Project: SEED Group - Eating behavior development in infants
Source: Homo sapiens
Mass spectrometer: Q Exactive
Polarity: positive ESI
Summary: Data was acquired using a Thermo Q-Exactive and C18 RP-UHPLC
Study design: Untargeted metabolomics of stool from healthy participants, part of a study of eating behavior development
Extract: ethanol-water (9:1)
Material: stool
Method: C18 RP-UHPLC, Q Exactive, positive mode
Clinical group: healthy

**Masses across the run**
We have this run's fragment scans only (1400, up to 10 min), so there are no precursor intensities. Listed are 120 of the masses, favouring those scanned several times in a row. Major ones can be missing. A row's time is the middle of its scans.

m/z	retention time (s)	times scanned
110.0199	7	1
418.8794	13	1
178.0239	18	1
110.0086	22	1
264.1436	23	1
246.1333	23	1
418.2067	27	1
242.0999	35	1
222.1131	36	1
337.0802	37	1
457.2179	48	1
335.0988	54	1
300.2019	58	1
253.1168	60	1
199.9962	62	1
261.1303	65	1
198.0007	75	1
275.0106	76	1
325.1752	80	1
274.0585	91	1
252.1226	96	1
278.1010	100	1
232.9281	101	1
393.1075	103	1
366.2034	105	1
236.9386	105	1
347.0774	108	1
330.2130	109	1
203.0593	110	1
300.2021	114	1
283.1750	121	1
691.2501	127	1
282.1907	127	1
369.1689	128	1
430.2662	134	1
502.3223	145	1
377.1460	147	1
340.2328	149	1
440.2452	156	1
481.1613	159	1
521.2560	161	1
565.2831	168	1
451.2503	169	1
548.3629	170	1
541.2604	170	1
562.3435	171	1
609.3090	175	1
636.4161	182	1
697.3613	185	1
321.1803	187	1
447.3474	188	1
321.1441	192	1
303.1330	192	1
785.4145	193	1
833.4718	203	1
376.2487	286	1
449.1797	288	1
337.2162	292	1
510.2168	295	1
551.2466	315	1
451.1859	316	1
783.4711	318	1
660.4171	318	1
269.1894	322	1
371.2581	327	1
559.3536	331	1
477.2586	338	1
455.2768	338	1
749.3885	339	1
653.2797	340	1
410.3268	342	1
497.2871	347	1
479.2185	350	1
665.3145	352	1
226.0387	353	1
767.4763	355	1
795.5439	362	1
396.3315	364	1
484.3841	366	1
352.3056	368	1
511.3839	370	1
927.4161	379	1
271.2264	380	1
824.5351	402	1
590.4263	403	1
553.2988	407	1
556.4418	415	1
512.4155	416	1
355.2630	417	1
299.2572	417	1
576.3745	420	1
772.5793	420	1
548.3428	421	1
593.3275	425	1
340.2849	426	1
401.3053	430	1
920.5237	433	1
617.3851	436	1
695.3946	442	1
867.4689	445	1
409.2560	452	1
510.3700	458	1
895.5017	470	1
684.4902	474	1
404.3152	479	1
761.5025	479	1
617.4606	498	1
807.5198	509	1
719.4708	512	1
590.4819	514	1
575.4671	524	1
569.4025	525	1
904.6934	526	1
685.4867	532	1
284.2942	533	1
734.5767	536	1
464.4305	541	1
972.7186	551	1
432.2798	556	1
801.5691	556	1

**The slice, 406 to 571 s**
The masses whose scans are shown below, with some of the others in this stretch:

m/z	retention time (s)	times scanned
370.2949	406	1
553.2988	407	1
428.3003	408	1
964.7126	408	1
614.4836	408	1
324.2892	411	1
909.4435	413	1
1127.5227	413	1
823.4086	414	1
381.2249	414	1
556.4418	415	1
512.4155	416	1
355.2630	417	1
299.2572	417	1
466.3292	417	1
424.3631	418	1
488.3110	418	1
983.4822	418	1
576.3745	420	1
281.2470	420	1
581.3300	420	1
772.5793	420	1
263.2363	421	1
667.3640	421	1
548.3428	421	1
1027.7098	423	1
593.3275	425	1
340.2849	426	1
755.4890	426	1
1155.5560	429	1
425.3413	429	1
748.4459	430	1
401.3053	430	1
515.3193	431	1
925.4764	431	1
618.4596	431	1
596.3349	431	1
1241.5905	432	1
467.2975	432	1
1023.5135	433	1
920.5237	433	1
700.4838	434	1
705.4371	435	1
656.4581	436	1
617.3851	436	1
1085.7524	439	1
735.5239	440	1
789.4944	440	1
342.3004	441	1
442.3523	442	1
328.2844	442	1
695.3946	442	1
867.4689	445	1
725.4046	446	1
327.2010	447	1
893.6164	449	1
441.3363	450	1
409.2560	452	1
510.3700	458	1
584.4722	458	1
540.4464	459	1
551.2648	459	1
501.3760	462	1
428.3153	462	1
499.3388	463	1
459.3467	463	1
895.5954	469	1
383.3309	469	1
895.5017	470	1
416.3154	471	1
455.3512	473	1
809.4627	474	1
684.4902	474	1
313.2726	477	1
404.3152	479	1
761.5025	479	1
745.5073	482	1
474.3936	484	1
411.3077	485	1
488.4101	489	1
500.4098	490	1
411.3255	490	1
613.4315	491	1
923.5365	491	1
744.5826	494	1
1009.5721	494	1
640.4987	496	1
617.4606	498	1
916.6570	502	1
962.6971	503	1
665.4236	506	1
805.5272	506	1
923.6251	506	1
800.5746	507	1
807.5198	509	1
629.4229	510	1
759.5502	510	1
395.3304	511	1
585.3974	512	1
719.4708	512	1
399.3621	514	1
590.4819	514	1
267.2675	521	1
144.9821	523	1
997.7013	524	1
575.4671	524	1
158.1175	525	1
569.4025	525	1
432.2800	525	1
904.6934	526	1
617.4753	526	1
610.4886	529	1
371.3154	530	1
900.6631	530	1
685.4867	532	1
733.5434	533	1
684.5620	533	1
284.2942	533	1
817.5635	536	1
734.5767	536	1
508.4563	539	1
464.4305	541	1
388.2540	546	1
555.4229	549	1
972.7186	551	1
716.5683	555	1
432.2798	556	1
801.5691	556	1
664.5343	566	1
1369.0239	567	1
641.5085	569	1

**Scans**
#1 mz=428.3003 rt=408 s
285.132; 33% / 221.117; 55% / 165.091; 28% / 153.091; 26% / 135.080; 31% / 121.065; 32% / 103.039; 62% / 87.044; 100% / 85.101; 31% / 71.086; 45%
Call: Tentatively 2-[2-[2-[2-(4-nonylphenoxy)ethoxy]ethoxy]ethoxy]acetic acid, CCCCCCCCCc1ccc(OCCOCCOCCOCC(=O)O)cc1 or a related isomer (C23H38O6, [M+NH4]+). Estimated probability 0.51.
Possible structures for C23H38O6 [M+NH4]+ (probability):
2-[2-[2-[2-(4-nonylphenoxy)ethoxy]ethoxy]ethoxy]acetic acid, CCCCCCCCCc1ccc(OCCOCCOCCOCC(=O)O)cc1 (11%)
CCC(C)CCC(CC)c1ccc(OCCOCCOCCOCC(=O)O)cc1 (8%)
something else (81%)
Fragment ions:
285.132 C14H21O6+
221.117 C13H17O3+
165.091 C10H13O2+
153.091 C9H13O2+
135.080 C9H11O+
121.065 C8H9O+
103.039 C4H7O3+
87.044 C4H7O2+
85.101 C6H13+
71.086 C5H11+

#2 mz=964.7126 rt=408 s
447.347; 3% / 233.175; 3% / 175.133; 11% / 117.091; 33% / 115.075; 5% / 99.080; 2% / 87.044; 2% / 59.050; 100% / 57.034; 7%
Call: [M+NH4]+ of C48H98O17, probably CC(O)COC(C)COC(C)COC(C)COC(C)COC(C)COC(C)COC(C)COC(C)COC(C)COC(C)COC(C)COC(C)COC(C)COC(C)COC(C)CO. Estimated probability 0.74. Class: Organooxygen compounds.
Possible structures for C48H98O17 [M+NH4]+ (probability):
CC(O)COC(C)COC(C)COC(C)COC(C)COC(C)COC(C)COC(C)COC(C)COC(C)COC(C)COC(C)COC(C)COC(C)COC(C)COC(C)CO (74%)
something else (26%)
Fragment ions:
175.133 C9H19O3+
117.091 C6H13O2+
115.075 C6H11O2+
59.050 C3H7O+
57.034 C3H5O+

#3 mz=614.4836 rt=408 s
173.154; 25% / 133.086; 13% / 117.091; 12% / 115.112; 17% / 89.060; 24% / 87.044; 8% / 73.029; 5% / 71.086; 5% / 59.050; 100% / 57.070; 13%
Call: Ion C31H68NO10+, likely [M+NH4]+ of C31H64O10; structure open. Estimated probability 0.92.
Possible structures for C31H64O10 [M+NH4]+ (probability):
CCCCOCC(C)OCC(C)OCC(C)OCC(C)OCC(C)OCC(C)OCC(C)OCC(C)OCC(C)O (46%)
CCCCOC(C)COC(C)COC(C)COC(C)COC(C)COC(C)COC(C)COC(C)COC(C)CO (9%)
something else (45%)
Fragment ions:
173.154 C10H21O2+
117.091 C6H13O2+
115.112 C7H15O+
89.060 C4H9O2+
87.044 C4H7O2+
73.029 C3H5O2+
71.086 C5H11+
59.050 C3H7O+
57.070 C4H9+

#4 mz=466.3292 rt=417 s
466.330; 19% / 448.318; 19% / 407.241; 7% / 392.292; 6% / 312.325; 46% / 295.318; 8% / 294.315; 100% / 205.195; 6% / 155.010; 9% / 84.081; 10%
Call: Ion C23H49NO6P+, likely [M+H]+ of C23H48NO6P; structure open. Estimated probability 0.95. Class: Glycerophospholipids.
Fragment ions:
466.330 precursor
448.318 C23H47NO5P+ (loss of H2O)
392.292 C20H43NO4P+ (loss of C3H6O2)
312.325 C20H42NO+
294.315 C20H40N+
205.195 C15H25+
155.010 C3H8O5P+
84.081 C5H10N+

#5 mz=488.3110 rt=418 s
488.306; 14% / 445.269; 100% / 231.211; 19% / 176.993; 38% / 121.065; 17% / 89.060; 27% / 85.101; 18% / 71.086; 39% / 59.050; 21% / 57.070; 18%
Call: Comes out with scan 4, and the two masses fit one molecule, C23H48NO6P, as [M+H]+ there and [M+Na]+ here. Tentatively the lipid LPE O-18:1 (C23H48NO6P, [M+Na]+). Estimated probability 0.54.
Fragment ions:
488.306 precursor
445.269 C21H43NaO6P+ (loss of C2H5N)
231.211 C17H27+
176.993 C3H7NaO5P+
121.065 C8H9O+
85.101 C6H13+
71.086 C5H11+
59.050 C3H7O+
57.070 C4H9+

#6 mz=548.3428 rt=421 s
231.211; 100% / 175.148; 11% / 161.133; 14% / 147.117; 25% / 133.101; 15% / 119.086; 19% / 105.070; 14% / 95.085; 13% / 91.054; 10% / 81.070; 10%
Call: Ion formula probably C27H50NO10+. Estimated probability 0.56.
Fragment ions:
231.211 C17H27+
175.148 C13H19+
161.133 C12H17+
147.117 C11H15+
119.086 C9H11+
105.070 C8H9+
95.085 C7H11+
91.054 C7H7+
81.070 C6H9+

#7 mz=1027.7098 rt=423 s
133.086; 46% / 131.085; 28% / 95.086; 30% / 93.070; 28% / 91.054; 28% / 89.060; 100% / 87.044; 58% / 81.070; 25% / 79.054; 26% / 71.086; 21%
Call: Tentatively CC(O)COC(C)COC(C)COC(C)COC(C)COC(C)COC(C)COC(C)COC(C)COC(C)COC(C)COC(C)COC(C)COC(C)COC(C)COC(C)COC(C)CO (C51H104O18, [M+Na]+). Another ion of the same compound would help confirm this. Estimated probability 0.56.
Fragment ions:
131.085 C10H11+
95.086 C7H11+
93.070 C7H9+
91.054 C7H7+
89.060 C4H9O2+
87.044 C4H7O2+
81.070 C6H9+
79.054 C6H7+
71.086 C5H11+

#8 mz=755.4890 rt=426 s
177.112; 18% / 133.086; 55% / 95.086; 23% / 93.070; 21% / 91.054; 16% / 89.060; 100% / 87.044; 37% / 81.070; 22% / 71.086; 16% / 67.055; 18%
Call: Fragments with one fitting formula: 95.086 C7H11+, 93.070 C7H9+, 91.054 C7H7+, 89.060 C4H9O2+, 87.044 C4H7O2+, 81.070 C6H9+, 71.086 C5H11+, 67.055 C5H7+.

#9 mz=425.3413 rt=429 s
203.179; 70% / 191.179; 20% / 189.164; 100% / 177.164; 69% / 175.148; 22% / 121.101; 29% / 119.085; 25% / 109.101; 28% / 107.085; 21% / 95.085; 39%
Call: Level 3: related to the [M+H-H2O]+ ion of Oleanolic acid, CC1(C)CCC2(C(=O)O)CCC3(C)C(=CCC4C5(C)CCC(O)C(C)(C)C5CCC43C)C2C1, with -CH2 (-14.0157 Da). 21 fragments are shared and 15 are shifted. That gives C29H45O2+. The link is tentative.
Fragment ions:
203.179 C15H23+
191.179 C14H23+
189.164 C14H21+
177.164 C13H21+
175.148 C13H19+
121.101 C9H13+
119.085 C9H11+
109.101 C8H13+
107.085 C8H11+
95.085 C7H11+

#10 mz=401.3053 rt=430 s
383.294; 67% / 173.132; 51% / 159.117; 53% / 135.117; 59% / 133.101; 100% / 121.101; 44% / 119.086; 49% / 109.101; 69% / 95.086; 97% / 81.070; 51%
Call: The ion is best explained as C26H41O3+.
Fragment ions:
383.294 C26H39O2+ (loss of H2O)
173.132 C13H17+
159.117 C12H15+
135.117 C10H15+
121.101 C9H13+
119.086 C9H11+
109.101 C8H13+
95.086 C7H11+
81.070 C6H9+

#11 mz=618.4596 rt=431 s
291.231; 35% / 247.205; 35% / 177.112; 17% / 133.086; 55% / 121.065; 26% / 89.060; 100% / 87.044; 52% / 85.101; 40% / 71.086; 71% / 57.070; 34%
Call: Ion C33H64NO9+, likely [M+NH4]+ of C33H60O9; structure open. Estimated probability 0.94.
Fragment ions:
291.231 C19H31O2+
247.205 C17H27O+
121.065 C8H9O+
87.044 C4H7O2+
85.101 C6H13+
71.086 C5H11+
57.070 C4H9+

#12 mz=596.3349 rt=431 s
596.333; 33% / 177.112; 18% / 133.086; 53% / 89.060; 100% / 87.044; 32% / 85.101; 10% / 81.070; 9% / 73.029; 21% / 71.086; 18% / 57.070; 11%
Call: Ranked ion formulas (unconfirmed): C30H50N3O7S+ 0.09. Fragments with one fitting formula: 89.060 C4H9O2+, 87.044 C4H7O2+, 85.101 C6H13+, 81.070 C6H9+, 73.029 C3H5O2+, 71.086 C5H11+, 57.070 C4H9+.

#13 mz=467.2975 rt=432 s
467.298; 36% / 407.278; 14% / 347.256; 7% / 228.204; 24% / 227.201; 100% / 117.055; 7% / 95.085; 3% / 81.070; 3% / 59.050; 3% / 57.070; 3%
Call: Ion C24H44NaO7+, likely [M+Na]+ of C24H44O7; structure open. Estimated probability 0.93.
Fragment ions:
467.298 precursor
407.278 C22H40NaO5+ (loss of C2H4O2)
347.256 C20H36NaO3+
227.201 C14H27O2+
117.055 C5H9O3+

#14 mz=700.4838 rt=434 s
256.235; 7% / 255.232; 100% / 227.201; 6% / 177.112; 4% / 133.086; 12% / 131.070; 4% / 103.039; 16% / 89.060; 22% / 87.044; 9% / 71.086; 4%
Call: Ion C34H70NO13+, likely [M+NH4]+ of C34H66O13; structure open. Estimated probability 0.98.
Possible structures for C34H66O13 [M+NH4]+ (probability):
CCCCCCCCCCCCCC(=O)OCCOCCOCCOCCOCCOCCOCCOCCOCCOCC(=O)O (in silico) (15%)
something else (85%)
Fragment ions:
255.232 C16H31O2+
227.201 C14H27O2+
103.039 C4H7O3+
89.060 C4H9O2+
87.044 C4H7O2+

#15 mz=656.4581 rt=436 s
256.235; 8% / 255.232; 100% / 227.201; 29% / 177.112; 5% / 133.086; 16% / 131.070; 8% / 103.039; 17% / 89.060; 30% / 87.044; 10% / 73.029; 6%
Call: Ion C32H66NO12+, likely [M+NH4]+ of C32H62O12; structure open. Estimated probability 0.97. Class: Carboxylic acids and derivatives.
Possible structures for C32H62O12 [M+NH4]+ (probability):
CCCCCCCCCCCCCC(=O)OCCOCCOCCOCCOCCOCCOCCOCCOCC(=O)O (in silico) (22%)
something else (78%)
Fragment ions:
255.232 C16H31O2+
227.201 C14H27O2+
177.112 C8H17O4+
131.070 C6H11O3+
103.039 C4H7O3+
89.060 C4H9O2+
87.044 C4H7O2+
73.029 C3H5O2+

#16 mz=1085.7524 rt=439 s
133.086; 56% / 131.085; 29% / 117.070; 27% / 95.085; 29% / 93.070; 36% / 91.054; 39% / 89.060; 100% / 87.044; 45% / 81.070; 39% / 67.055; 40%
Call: Ion C54H110NaO19+, likely [M+Na]+ of C54H110O19; structure open. Another ion of the same compound would help confirm this. Estimated probability 0.74.
Fragment ions:
131.085 C10H11+
117.070 C9H9+
95.085 C7H11+
93.070 C7H9+
91.054 C7H7+
89.060 C4H9O2+
87.044 C4H7O2+
81.070 C6H9+
67.055 C5H7+

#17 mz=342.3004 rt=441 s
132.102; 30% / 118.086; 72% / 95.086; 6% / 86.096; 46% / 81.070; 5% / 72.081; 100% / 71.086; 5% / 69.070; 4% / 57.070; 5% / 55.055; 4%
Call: Tentatively 2-(pentadecanoylamino)pentanoic acid, CCCCCCCCCCCCCCC(=O)NC(CCC)C(=O)O or a related isomer (C20H39NO3, [M+H]+). Estimated probability 0.52. Class: Carboxylic acids and derivatives.
Possible structures for C20H39NO3 [M+H]+ (probability):
2-(pentadecanoylamino)pentanoic acid, CCCCCCCCCCCCCCC(=O)NC(CCC)C(=O)O (35%)
something else (65%)
Fragment ions:
132.102 C6H14NO2+
118.086 C5H12NO2+
95.086 C7H11+
86.096 C5H12N+
81.070 C6H9+
72.081 C4H10N+
71.086 C5H11+
69.070 C5H9+
57.070 C4H9+
55.055 C4H7+

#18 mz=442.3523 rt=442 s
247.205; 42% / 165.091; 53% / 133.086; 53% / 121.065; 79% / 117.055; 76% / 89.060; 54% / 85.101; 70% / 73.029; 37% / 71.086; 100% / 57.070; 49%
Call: Ion C25H48NO5+, likely [M+NH4]+ of C25H44O5; structure open. Estimated probability 0.96.
Fragment ions:
165.091 C10H13O2+
121.065 C8H9O+
117.055 C5H9O3+
85.101 C6H13+
73.029 C3H5O2+
71.086 C5H11+
57.070 C4H9+

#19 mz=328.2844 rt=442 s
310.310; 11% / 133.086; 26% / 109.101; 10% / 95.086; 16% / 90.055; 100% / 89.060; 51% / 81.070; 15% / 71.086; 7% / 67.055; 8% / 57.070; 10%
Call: [M+H]+ of C19H37NO3. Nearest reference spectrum Ala-C16:0, CCCCCCCCCCCCCCCC(=O)NC(C)C(=O)O; the fit is partial, so an isomer is as likely. Chain, branch and double-bond positions are not determined.
Fragment ions:
109.101 C8H13+
95.086 C7H11+
90.055 C3H8NO2+
81.070 C6H9+
71.086 C5H11+
67.055 C5H7+
57.070 C4H9+

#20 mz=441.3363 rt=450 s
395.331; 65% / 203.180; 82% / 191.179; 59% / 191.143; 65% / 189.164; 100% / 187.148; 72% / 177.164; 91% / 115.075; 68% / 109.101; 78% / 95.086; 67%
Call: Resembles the [M+H]+ spectrum of Ursolic acid (CC1CCC2(C(=O)O)CCC3(C)C(=CCC4C5(C)CCC(O)C(C)(C)C5CCC43C)C2C1C, m/z 457.3676); the precursor differs by -CH4. 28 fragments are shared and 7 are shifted. Likely C29H44O3, observed as [M+H]+. The formula is firmer than the structure.
Fragment ions:
395.331 C28H43O+ (loss of CH2O2)
203.180 C15H23+
191.179 C14H23+
191.143 C13H19O+
189.164 C14H21+
187.148 C14H19+
177.164 C13H21+
109.101 C8H13+
95.086 C7H11+

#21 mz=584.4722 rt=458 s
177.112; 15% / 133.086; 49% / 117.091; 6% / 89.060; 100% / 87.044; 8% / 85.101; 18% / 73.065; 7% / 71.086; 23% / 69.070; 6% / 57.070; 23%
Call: Tentatively CCCCCCCCCCCCCCOCCOCCOCCOCCOCCOCCOCCOCCO or a related isomer (C30H62O9, [M+NH4]+). Estimated probability 0.59. Class: Organooxygen compounds.
Fragment ions:
177.112 C8H17O4+
117.091 C6H13O2+
89.060 C4H9O2+
87.044 C4H7O2+
85.101 C6H13+
73.065 C4H9O+
71.086 C5H11+
69.070 C5H9+
57.070 C4H9+

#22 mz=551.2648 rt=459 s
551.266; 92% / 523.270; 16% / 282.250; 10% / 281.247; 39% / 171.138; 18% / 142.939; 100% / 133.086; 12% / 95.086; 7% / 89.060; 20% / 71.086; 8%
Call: Losses from the precursor: CO to 523.270. Fragments with one fitting formula: 171.138 C10H19O2+, 95.086 C7H11+, 89.060 C4H9O2+, 71.086 C5H11+.

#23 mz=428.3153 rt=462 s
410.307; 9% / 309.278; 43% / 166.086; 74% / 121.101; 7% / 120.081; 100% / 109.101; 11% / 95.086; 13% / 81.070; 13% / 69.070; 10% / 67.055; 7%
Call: Ion C27H42NO3+, likely [M+H]+ of C27H41NO3; structure open. Estimated probability 0.91. Class: Carboxylic acids and derivatives.
Fragment ions:
410.307 C27H40NO2+ (loss of H2O)
309.278 C20H37O2+
166.086 C9H12NO2+
121.101 C9H13+
120.081 C8H10N+
109.101 C8H13+
95.086 C7H11+
81.070 C6H9+
69.070 C5H9+
67.055 C5H7+

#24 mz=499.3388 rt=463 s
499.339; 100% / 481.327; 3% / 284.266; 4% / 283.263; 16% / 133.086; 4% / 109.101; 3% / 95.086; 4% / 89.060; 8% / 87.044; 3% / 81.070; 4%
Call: Ranked ion formulas (unconfirmed): C24H52O8P+ 0.60; C26H47N2O7+ 0.20. Top candidate: [M+H]+ of C24H51O8P. Under C24H52O8P+: assigned ions: 481.327 C24H50O7P+, 283.263 C18H35O2+, 109.101 C8H13+, 95.086 C7H11+, 89.060 C4H9O2+, 87.044 C4H7O2+, 81.070 C6H9+.

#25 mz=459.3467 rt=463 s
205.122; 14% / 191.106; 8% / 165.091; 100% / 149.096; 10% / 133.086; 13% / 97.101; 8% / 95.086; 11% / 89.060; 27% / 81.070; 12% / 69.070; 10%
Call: Ion C29H47O4+, likely [M+H]+ of C29H46O4; structure open. Estimated probability 0.94.
Possible structures for C29H46O4 [M+H]+ (probability):
CC(=CCCC(C)CCCC(C)CCCC1(C)CCc2c(C)c(O)c(C)c(C)c2O1)C(=O)O (in silico) (12%)
Cc1c(C)c2c(c(C=O)c1O)CCC(C)(C(=O)CCC(C)CCCC(C)CCCC(C)C)O2 (3%)
something else (85%)
Fragment ions:
205.122 C13H17O2+
191.106 C12H15O2+
165.091 C10H13O2+
149.096 C10H13O+
97.101 C7H13+
95.086 C7H11+
81.070 C6H9+
69.070 C5H9+

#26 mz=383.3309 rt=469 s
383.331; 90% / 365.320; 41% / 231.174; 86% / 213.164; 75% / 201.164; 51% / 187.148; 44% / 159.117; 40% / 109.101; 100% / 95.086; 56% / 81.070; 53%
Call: Losses from the precursor: H2O to 365.320. Fragments with one fitting formula: 159.117 C12H15+, 109.101 C8H13+, 95.086 C7H11+, 81.070 C6H9+.

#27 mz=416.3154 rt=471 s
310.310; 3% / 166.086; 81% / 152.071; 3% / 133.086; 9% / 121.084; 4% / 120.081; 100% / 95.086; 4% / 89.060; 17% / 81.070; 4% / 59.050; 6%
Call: Likely the lipid FA 17:1 amide of phenylalanine (C26H41NO3, [M+H]+). Estimated probability 0.70.
Fragment ions:
166.086 C9H12NO2+
120.081 C8H10N+
59.050 C3H7O+

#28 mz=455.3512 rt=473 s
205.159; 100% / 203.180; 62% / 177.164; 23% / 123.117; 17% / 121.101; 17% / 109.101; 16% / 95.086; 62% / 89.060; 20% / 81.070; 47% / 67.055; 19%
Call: Composition C30H47O3+; not identified further. Estimated probability 1.00.
Fragment ions:
205.159 C14H21O+
203.180 C15H23+
177.164 C13H21+
123.117 C9H15+
121.101 C9H13+
109.101 C8H13+
95.086 C7H11+
81.070 C6H9+
67.055 C5H7+

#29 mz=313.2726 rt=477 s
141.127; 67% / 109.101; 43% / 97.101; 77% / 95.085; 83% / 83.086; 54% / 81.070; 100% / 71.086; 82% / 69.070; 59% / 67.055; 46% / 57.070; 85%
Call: Composition C19H37O3+; not identified further. Estimated probability 1.00.
Fragment ions:
141.127 C9H17O+
109.101 C8H13+
97.101 C7H13+
95.085 C7H11+
83.086 C6H11+
81.070 C6H9+
71.086 C5H11+
69.070 C5H9+
67.055 C5H7+
57.070 C4H9+

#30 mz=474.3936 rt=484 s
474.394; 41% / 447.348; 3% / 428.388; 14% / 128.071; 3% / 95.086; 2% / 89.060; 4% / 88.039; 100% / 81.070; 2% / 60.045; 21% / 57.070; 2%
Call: Ion C30H52NO3+, likely [M+H]+ of C30H51NO3; structure open. Estimated probability 0.78.
Possible structures for C30H51NO3 [M+H]+ (probability):
CC(C)CCCC(C)C1CCC2C3CC=C4CC(NC(CO)C(=O)O)CCC4(C)C3CCC12C (19%)
CC(C)CCCC(C)C1CCC2C3CC=C4CC(OC(=O)C(N)CO)CCC4(C)C3CCC12C (5%)
something else (76%)
Fragment ions:
474.394 precursor
428.388 C29H50NO+ (loss of CH2O2)
88.039 C3H6NO2+
60.045 C2H6NO+

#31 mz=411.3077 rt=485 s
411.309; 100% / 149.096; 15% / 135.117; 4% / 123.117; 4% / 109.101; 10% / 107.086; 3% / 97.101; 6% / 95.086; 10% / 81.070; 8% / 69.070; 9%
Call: Composition C22H44NaO5+; not identified further. Another ion of the same compound would help confirm this. Estimated probability 0.91.
Fragment ions:
411.309 precursor
149.096 C10H13O+
135.117 C10H15+
123.117 C9H15+
109.101 C8H13+
107.086 C8H11+
97.101 C7H13+
95.086 C7H11+
81.070 C6H9+
69.070 C5H9+

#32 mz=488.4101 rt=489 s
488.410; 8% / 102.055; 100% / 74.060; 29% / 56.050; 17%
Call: Ranked ion formulas (unconfirmed): C31H54NO3+ 0.84. Top candidate: [M+H]+ of C31H53NO3. Under C31H54NO3+: fragments: 102.055 C4H8NO2+, 74.060 C3H8NO+, 56.050 C3H6N+.

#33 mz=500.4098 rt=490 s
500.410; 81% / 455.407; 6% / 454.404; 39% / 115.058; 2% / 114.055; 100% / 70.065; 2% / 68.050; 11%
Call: Ion formula probably C32H54NO3+. Estimated probability 0.71. Class: Steroids and steroid derivatives.
Fragment ions:
500.410 precursor
454.404 C31H52NO+ (loss of CH2O2)
114.055 C5H8NO2+
68.050 C4H6N+

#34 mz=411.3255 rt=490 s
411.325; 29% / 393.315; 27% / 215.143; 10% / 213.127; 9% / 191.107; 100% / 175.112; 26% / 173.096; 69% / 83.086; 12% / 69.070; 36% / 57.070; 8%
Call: Composition C28H43O2+; not identified further. Estimated probability 1.00.
Fragment ions:
411.325 precursor
393.315 C28H41O+ (loss of H2O)
215.143 C15H19O+
213.127 C15H17O+
191.107 C12H15O2+
175.112 C12H15O+
173.096 C12H13O+
83.086 C6H11+
69.070 C5H9+
57.070 C4H9+

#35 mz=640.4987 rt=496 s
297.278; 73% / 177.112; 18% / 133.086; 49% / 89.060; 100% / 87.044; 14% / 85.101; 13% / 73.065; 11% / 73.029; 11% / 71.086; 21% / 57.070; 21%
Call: Ion C33H70NO10+, likely [M+NH4]+ of C33H66O10; structure open. Estimated probability 0.91.
Possible structures for C33H66O10 [M+NH4]+ (probability):
CCCCCCCCCCCCCCCCC(=O)OCCOCCOCCOCCOCCOCCOCCOCCO (in silico) (19%)
something else (81%)
Fragment ions:
297.278 C19H37O2+
177.112 C8H17O4+
89.060 C4H9O2+
87.044 C4H7O2+
85.101 C6H13+
73.065 C4H9O+
73.029 C3H5O2+
71.086 C5H11+
57.070 C4H9+

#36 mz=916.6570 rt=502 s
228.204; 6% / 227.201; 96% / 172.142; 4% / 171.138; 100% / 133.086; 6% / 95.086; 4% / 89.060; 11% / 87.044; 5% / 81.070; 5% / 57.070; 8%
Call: Ion C46H94NO16+, likely [M+NH4]+ of C46H90O16; structure open. Estimated probability 0.93.
Possible structures for C46H90O16 [M+NH4]+ (probability):
CCCCCCCCCCCC(=O)OCCOCCOCCOCCOCCOCCOCCOCCOCCOCCOCCOCCOCCOC(=O)CCCCCCC (in silico) (22%)
something else (78%)
Fragment ions:
227.201 C14H27O2+
171.138 C10H19O2+
95.086 C7H11+
89.060 C4H9O2+
87.044 C4H7O2+
81.070 C6H9+
57.070 C4H9+

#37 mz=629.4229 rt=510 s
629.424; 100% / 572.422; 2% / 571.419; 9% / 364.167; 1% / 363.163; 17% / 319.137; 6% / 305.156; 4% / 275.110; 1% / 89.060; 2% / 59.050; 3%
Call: Ion C32H62NaO10+, likely [M+Na]+ of C32H62O10; structure open. Estimated probability 0.95.
Possible structures for C32H62O10 [M+Na]+ (probability):
CCCCCCCCCCCCCCCCCC(=O)OCCOCCOCCOCCOCCOCCOCC(=O)O (51%)
something else (49%)
Fragment ions:
629.424 precursor
363.163 C14H28NaO9+
319.137 C12H24NaO8+
305.156 C12H26NaO7+
275.110 C10H20NaO7+
89.060 C4H9O2+
59.050 C3H7O+

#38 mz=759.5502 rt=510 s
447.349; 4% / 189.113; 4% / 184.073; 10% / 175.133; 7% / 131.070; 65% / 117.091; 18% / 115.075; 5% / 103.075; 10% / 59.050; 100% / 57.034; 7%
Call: Ranked ion formulas (unconfirmed): C44H75N2O8+ 0.31. Fragments with one fitting formula: 131.070 C6H11O3+, 117.091 C6H13O2+, 103.075 C5H11O2+, 59.050 C3H7O+, 57.034 C3H5O+.

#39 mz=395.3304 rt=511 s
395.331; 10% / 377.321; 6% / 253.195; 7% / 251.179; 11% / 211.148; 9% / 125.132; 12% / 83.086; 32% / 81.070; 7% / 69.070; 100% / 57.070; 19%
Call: Composition C28H43O+; not identified further. Estimated probability 1.00.
Fragment ions:
395.331 precursor
377.321 C28H41+ (loss of H2O)
253.195 C19H25+
251.179 C19H23+
211.148 C16H19+
125.132 C9H17+
83.086 C6H11+
81.070 C6H9+
69.070 C5H9+
57.070 C4H9+

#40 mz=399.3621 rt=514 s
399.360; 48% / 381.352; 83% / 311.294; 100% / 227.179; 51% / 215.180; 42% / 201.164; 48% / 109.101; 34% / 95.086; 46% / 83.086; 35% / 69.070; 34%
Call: Composition C28H47O+; not identified further. Estimated probability 0.99.
Possible structures (probability):
CC(C)C(C)CCC(C)C1CCC2C3CCC4CC(=O)CCC4(C)C3CC(O)C12C as [M+H-H2O]+ (7%)
ergosta-5,7-dien-3betabeta-ol, CC(C)C(C)CCC(C)C1CCC2C3=CC=C4CC(O)CCC4(C)C3CCC21C as [M+H]+ (5%)
something else (88%)
Fragment ions:
399.360 precursor
381.352 C28H45+ (loss of H2O)
227.179 C17H23+
215.180 C16H23+
201.164 C15H21+
109.101 C8H13+
95.086 C7H11+
83.086 C6H11+
69.070 C5H9+

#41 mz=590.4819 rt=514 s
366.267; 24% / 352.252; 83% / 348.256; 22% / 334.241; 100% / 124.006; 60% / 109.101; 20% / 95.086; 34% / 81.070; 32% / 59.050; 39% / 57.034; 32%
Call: Ion C33H68NO5S+, likely [M+H]+ of C33H67NO5S; structure open. Estimated probability 0.93.
Possible structures for C33H67NO5S [M+H]+ (probability):
2-(hexadecanoylamino)-3-hydroxyheptadecane-1-sulfonic acid, CCCCCCCCCCCCCCCC(=O)NC(CS(=O)(=O)O)C(O)CCCCCCCCCCCCCC (13%)
CC(C)CCCCCCCCCCCCC(=O)NC(CS(=O)(=O)O)C(O)CCCCCCCCCCCC(C)C (in silico) (3%)
something else (84%)
Fragment ions:
366.267 C18H40NO4S+
352.252 C17H38NO4S+
348.256 C18H38NO3S+
334.241 C17H36NO3S+
124.006 C2H6NO3S+
109.101 C8H13+
95.086 C7H11+
81.070 C6H9+
59.050 C3H7O+
57.034 C3H5O+

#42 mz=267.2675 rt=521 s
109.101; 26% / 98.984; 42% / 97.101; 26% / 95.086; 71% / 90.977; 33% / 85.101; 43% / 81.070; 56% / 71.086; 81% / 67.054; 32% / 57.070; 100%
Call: Composition C18H35O+; not identified further. Estimated probability 1.00.
Fragment ions:
109.101 C8H13+
97.101 C7H13+
95.086 C7H11+
85.101 C6H13+
81.070 C6H9+
71.086 C5H11+
67.054 C5H7+
57.070 C4H9+

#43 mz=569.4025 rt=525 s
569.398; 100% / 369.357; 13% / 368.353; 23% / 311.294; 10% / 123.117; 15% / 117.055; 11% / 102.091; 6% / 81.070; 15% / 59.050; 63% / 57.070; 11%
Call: Fragments with one fitting formula: 123.117 C9H15+, 117.055 C5H9O3+, 102.091 C5H12NO+, 81.070 C6H9+, 59.050 C3H7O+, 57.070 C4H9+.

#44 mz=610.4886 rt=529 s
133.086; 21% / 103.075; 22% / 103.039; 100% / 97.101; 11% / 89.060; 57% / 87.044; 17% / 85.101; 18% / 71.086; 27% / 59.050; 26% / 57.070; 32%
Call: Likely CCCCCCCCCCCCCCCCCCOCCOCCOCCOCCOCCOCCOCC(=O)O or a close isomer (C32H64O9, [M+NH4]+). Estimated probability 0.71.
Fragment ions:
103.075 C5H11O2+
103.039 C4H7O3+
97.101 C7H13+
87.044 C4H7O2+
85.101 C6H13+
71.086 C5H11+
59.050 C3H7O+
57.070 C4H9+

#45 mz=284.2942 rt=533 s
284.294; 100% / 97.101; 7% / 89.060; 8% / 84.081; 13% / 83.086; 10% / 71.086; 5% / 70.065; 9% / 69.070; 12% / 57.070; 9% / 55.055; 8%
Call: Composition C18H38NO+; not identified further. Estimated probability 1.00.
Fragment ions:
284.294 precursor
97.101 C7H13+
84.081 C5H10N+
83.086 C6H11+
71.086 C5H11+
70.065 C4H8N+
69.070 C5H9+
57.070 C4H9+
55.055 C4H7+

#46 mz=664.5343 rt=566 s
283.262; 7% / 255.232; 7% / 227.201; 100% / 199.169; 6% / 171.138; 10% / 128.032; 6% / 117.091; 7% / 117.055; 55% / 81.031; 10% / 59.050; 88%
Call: Tentatively CCCCCCCCCCCCCCCC(=O)OCCOCCOCCOCCOCCOCCOC(=O)CCCCCCC or a related isomer (C36H70O9, [M+NH4]+). A better scan would help confirm this. Estimated probability 0.51.
Possible structures for C36H70O9 [M+NH4]+ (probability):
CCCCCCCCCCCCCCCC(=O)OCCOCCOCCOCCOCCOCCOC(=O)CCCCCCC (24%)
CCCCCCCCCCCC(=O)OCCOCCOCCOCCOCCOCCOC(=O)CCCCCCCCCCC (23%)
CCCCCCCCCCCCCC(=O)OCCOCCOCCOCCOCCOCCOC(=O)CCCCCCCCC (in silico) (4%)
something else (49%)
Fragment ions:
283.262 C18H35O2+
255.232 C16H31O2+
227.201 C14H27O2+
199.169 C12H23O2+
171.138 C10H19O2+
117.091 C6H13O2+
117.055 C5H9O3+
59.050 C3H7O+

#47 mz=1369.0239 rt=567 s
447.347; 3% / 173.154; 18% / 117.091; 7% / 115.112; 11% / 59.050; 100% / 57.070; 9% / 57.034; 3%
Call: Fragments with one fitting formula: 173.154 C10H21O2+, 117.091 C6H13O2+, 115.112 C7H15O+, 59.050 C3H7O+, 57.070 C4H9+.

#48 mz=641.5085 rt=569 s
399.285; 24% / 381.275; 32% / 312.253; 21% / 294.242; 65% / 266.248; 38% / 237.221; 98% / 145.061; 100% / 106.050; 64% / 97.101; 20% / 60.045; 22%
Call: Ion C36H69N2O7+, likely [M+H]+ of C36H68N2O7; structure open. Estimated probability 0.99. Class: Carboxylic acids and derivatives.
Possible structures for C36H68N2O7 [M+H]+ (probability):
CC(C)CCCCCCCCCCCC(=O)OC(CCCCCCCCCCC(C)C)CC(=O)NCC(=O)NC(CO)C(=O)O (10%)
Topostin D (D640), CCCCCCCCCCCCCC(CC(=O)NCC(=O)NC(CO)C(=O)O)OC(=O)CCCCCCCCCCCC(C)C (8%)
something else (82%)
Fragment ions:
399.285 C21H39N2O5+
381.275 C21H37N2O4+
312.253 C18H34NO3+
294.242 C18H32NO2+
266.248 C17H32NO+
237.221 C16H29O+
145.061 C5H9N2O3+
106.050 C3H8NO3+
97.101 C7H13+
60.045 C2H6NO+

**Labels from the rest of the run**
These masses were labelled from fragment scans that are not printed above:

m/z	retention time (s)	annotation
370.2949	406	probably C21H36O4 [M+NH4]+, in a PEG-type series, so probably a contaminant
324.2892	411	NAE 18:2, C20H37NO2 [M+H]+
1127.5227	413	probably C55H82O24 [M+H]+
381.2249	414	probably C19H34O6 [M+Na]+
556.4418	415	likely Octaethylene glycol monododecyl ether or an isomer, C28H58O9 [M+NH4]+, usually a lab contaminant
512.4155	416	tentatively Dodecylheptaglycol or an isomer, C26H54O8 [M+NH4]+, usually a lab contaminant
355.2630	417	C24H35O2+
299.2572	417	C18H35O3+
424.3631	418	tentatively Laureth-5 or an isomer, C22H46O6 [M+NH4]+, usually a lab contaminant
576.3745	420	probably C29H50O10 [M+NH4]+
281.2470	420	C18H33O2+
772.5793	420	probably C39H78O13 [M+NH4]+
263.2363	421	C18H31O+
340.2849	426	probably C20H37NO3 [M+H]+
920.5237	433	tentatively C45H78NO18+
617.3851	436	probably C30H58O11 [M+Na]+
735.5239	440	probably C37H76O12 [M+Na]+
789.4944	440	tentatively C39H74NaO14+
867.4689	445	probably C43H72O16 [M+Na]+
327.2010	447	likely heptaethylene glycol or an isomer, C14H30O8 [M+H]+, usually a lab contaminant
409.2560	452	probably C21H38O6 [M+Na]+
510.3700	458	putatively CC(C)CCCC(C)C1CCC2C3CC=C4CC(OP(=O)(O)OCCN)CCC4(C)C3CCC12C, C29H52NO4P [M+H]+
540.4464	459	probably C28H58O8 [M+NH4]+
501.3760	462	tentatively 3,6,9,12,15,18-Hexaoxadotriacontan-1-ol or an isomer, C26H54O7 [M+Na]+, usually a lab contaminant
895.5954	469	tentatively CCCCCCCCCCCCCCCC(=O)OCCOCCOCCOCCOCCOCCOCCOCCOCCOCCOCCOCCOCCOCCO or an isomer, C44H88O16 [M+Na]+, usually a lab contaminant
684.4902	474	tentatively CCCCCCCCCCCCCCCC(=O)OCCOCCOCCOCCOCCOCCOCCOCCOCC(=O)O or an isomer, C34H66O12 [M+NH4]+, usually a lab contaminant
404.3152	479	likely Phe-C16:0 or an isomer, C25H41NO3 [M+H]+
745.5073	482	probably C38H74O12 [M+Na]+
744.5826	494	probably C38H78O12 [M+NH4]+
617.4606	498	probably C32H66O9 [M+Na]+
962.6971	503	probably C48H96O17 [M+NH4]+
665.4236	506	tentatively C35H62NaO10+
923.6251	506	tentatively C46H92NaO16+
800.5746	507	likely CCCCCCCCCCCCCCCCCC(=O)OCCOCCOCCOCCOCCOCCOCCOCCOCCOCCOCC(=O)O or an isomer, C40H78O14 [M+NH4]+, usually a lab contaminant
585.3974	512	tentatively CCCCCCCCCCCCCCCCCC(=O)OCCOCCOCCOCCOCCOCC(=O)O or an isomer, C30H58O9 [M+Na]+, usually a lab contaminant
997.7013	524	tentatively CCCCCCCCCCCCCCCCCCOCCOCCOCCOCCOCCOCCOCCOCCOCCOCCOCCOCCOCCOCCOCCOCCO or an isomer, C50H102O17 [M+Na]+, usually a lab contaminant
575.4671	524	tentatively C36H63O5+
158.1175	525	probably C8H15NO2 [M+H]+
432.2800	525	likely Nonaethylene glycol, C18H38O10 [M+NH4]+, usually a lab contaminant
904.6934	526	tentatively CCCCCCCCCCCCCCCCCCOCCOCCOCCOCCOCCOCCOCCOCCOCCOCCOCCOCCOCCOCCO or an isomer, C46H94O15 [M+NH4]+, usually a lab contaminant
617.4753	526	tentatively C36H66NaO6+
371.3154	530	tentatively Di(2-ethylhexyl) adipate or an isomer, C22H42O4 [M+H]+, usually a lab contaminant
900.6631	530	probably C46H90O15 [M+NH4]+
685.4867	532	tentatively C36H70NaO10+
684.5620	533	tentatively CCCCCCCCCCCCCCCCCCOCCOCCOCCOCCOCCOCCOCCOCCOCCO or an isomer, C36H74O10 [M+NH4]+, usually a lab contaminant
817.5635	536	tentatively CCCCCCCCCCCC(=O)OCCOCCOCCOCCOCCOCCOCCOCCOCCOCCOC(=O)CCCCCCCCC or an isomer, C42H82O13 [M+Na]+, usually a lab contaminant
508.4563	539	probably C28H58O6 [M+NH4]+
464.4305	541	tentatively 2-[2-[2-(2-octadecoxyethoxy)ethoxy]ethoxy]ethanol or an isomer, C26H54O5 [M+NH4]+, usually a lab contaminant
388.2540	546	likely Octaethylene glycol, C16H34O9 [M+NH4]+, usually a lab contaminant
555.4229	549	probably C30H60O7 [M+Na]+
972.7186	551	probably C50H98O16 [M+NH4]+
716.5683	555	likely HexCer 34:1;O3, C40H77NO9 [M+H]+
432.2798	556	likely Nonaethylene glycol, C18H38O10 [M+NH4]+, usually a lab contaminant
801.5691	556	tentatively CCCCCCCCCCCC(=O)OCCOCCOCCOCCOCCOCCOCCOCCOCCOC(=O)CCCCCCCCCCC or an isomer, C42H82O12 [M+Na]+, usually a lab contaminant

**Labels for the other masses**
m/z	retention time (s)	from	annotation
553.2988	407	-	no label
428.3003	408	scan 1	tentatively 2-[2-[2-[2-(4-nonylphenoxy)ethoxy]ethoxy]ethoxy]acetic acid or an isomer, C23H38O6 [M+NH4]+, usually a lab contaminant
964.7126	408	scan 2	likely CC(O)COC(C)COC(C)COC(C)COC(C)COC(C)COC(C)COC(C)COC(C)COC(C)COC(C)COC(C)COC(C)COC(C)COC(C)COC(C)CO, C48H98O17 [M+NH4]+, usually a lab contaminant
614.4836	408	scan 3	probably C31H64O10 [M+NH4]+
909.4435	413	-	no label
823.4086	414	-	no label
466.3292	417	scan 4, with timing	probably [M+H]+ of the molecule that gives 488.3110 (tentatively LPE O-18:1)
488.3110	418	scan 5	tentatively LPE O-18:1, C23H48NO6P [M+Na]+
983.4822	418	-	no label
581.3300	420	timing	probably [M+Na]+ of the molecule that gives 576.3745 (C29H50O10)
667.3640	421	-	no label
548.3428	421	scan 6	tentatively C27H50NO10+
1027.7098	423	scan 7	tentatively CC(O)COC(C)COC(C)COC(C)COC(C)COC(C)COC(C)COC(C)COC(C)COC(C)COC(C)COC(C)COC(C)COC(C)COC(C)COC(C)COC(C)CO, C51H104O18 [M+Na]+, usually a lab contaminant
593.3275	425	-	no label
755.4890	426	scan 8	no label
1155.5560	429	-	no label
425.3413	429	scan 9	C29H45O2+
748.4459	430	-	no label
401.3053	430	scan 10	C26H41O3+
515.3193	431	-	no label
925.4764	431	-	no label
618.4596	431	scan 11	probably C33H60O9 [M+NH4]+
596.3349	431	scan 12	no label
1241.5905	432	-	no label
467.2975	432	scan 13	probably C24H44O7 [M+Na]+
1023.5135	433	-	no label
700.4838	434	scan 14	probably C34H66O13 [M+NH4]+
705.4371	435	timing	probably [M+Na]+ of the molecule that gives 700.4838 (C34H66O13)
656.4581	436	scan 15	probably C32H62O12 [M+NH4]+
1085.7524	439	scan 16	probably C54H110O19 [M+Na]+
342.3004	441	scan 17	tentatively 2-(pentadecanoylamino)pentanoic acid or an isomer, C20H39NO3 [M+H]+
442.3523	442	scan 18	probably C25H44O5 [M+NH4]+
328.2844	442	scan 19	tentatively Ala-C16:0 or an isomer, C19H37NO3 [M+H]+
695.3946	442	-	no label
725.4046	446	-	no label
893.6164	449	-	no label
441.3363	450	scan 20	probably C29H44O3 [M+H]+
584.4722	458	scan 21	tentatively CCCCCCCCCCCCCCOCCOCCOCCOCCOCCOCCOCCOCCO or an isomer, C30H62O9 [M+NH4]+, usually a lab contaminant
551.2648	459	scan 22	no label
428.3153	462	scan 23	probably C27H41NO3 [M+H]+
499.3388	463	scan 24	no label
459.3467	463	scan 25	probably C29H46O4 [M+H]+
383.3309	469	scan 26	no label
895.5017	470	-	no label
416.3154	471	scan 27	likely FA 17:1 amide of phenylalanine, C26H41NO3 [M+H]+
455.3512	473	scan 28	C30H47O3+
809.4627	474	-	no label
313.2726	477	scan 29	C19H37O3+
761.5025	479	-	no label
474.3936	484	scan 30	probably C30H51NO3 [M+H]+
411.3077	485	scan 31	probably C22H44NaO5+
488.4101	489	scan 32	no label
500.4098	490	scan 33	tentatively C32H54NO3+
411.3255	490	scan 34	C28H43O2+
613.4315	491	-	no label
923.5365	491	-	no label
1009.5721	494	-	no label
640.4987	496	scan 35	probably C33H66O10 [M+NH4]+
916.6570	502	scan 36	probably C46H90O16 [M+NH4]+
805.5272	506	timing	probably [M+Na]+ of the molecule that gives 800.5746 (C40H78O14), usually a lab contaminant
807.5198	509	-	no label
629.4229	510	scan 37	probably C32H62O10 [M+Na]+
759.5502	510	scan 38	no label
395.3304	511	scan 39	C28H43O+
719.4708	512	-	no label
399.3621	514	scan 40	C28H47O+
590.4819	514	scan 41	probably C33H67NO5S [M+H]+
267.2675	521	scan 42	C18H35O+
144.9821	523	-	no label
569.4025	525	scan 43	no label
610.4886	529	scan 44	likely CCCCCCCCCCCCCCCCCCOCCOCCOCCOCCOCCOCCOCC(=O)O or an isomer, C32H64O9 [M+NH4]+, usually a lab contaminant
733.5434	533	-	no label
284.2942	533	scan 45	C18H38NO+
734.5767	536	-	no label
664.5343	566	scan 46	tentatively CCCCCCCCCCCCCCCC(=O)OCCOCCOCCOCCOCCOCCOC(=O)CCCCCCC or an isomer, C36H70O9 [M+NH4]+, usually a lab contaminant
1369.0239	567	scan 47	no label
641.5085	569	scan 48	probably C36H68N2O7 [M+H]+

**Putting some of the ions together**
- At 418 s, 2 masses probably come from one molecule, tentatively LPE O-18:1 (C23H48NO6P): 488.3110 [M+Na]+ and 466.3292 [M+H]+.
- At 420 s, 2 masses probably come from one molecule, C29H50O10: 576.3745 [M+NH4]+ and 581.3300 [M+Na]+.
- At 434 s, 2 masses probably come from one molecule, C34H66O13: 700.4838 [M+NH4]+ and 705.4371 [M+Na]+.
- At 507 s, 2 masses probably come from one molecule, likely CCCCCCCCCCCCCCCCCC(=O)OCCOCCOCCOCCOCCOCCOCCOCCOCCOCCOCC(=O)O or an isomer (C40H78O14), usually a lab contaminant: 800.5746 [M+NH4]+ and 805.5272 [M+Na]+.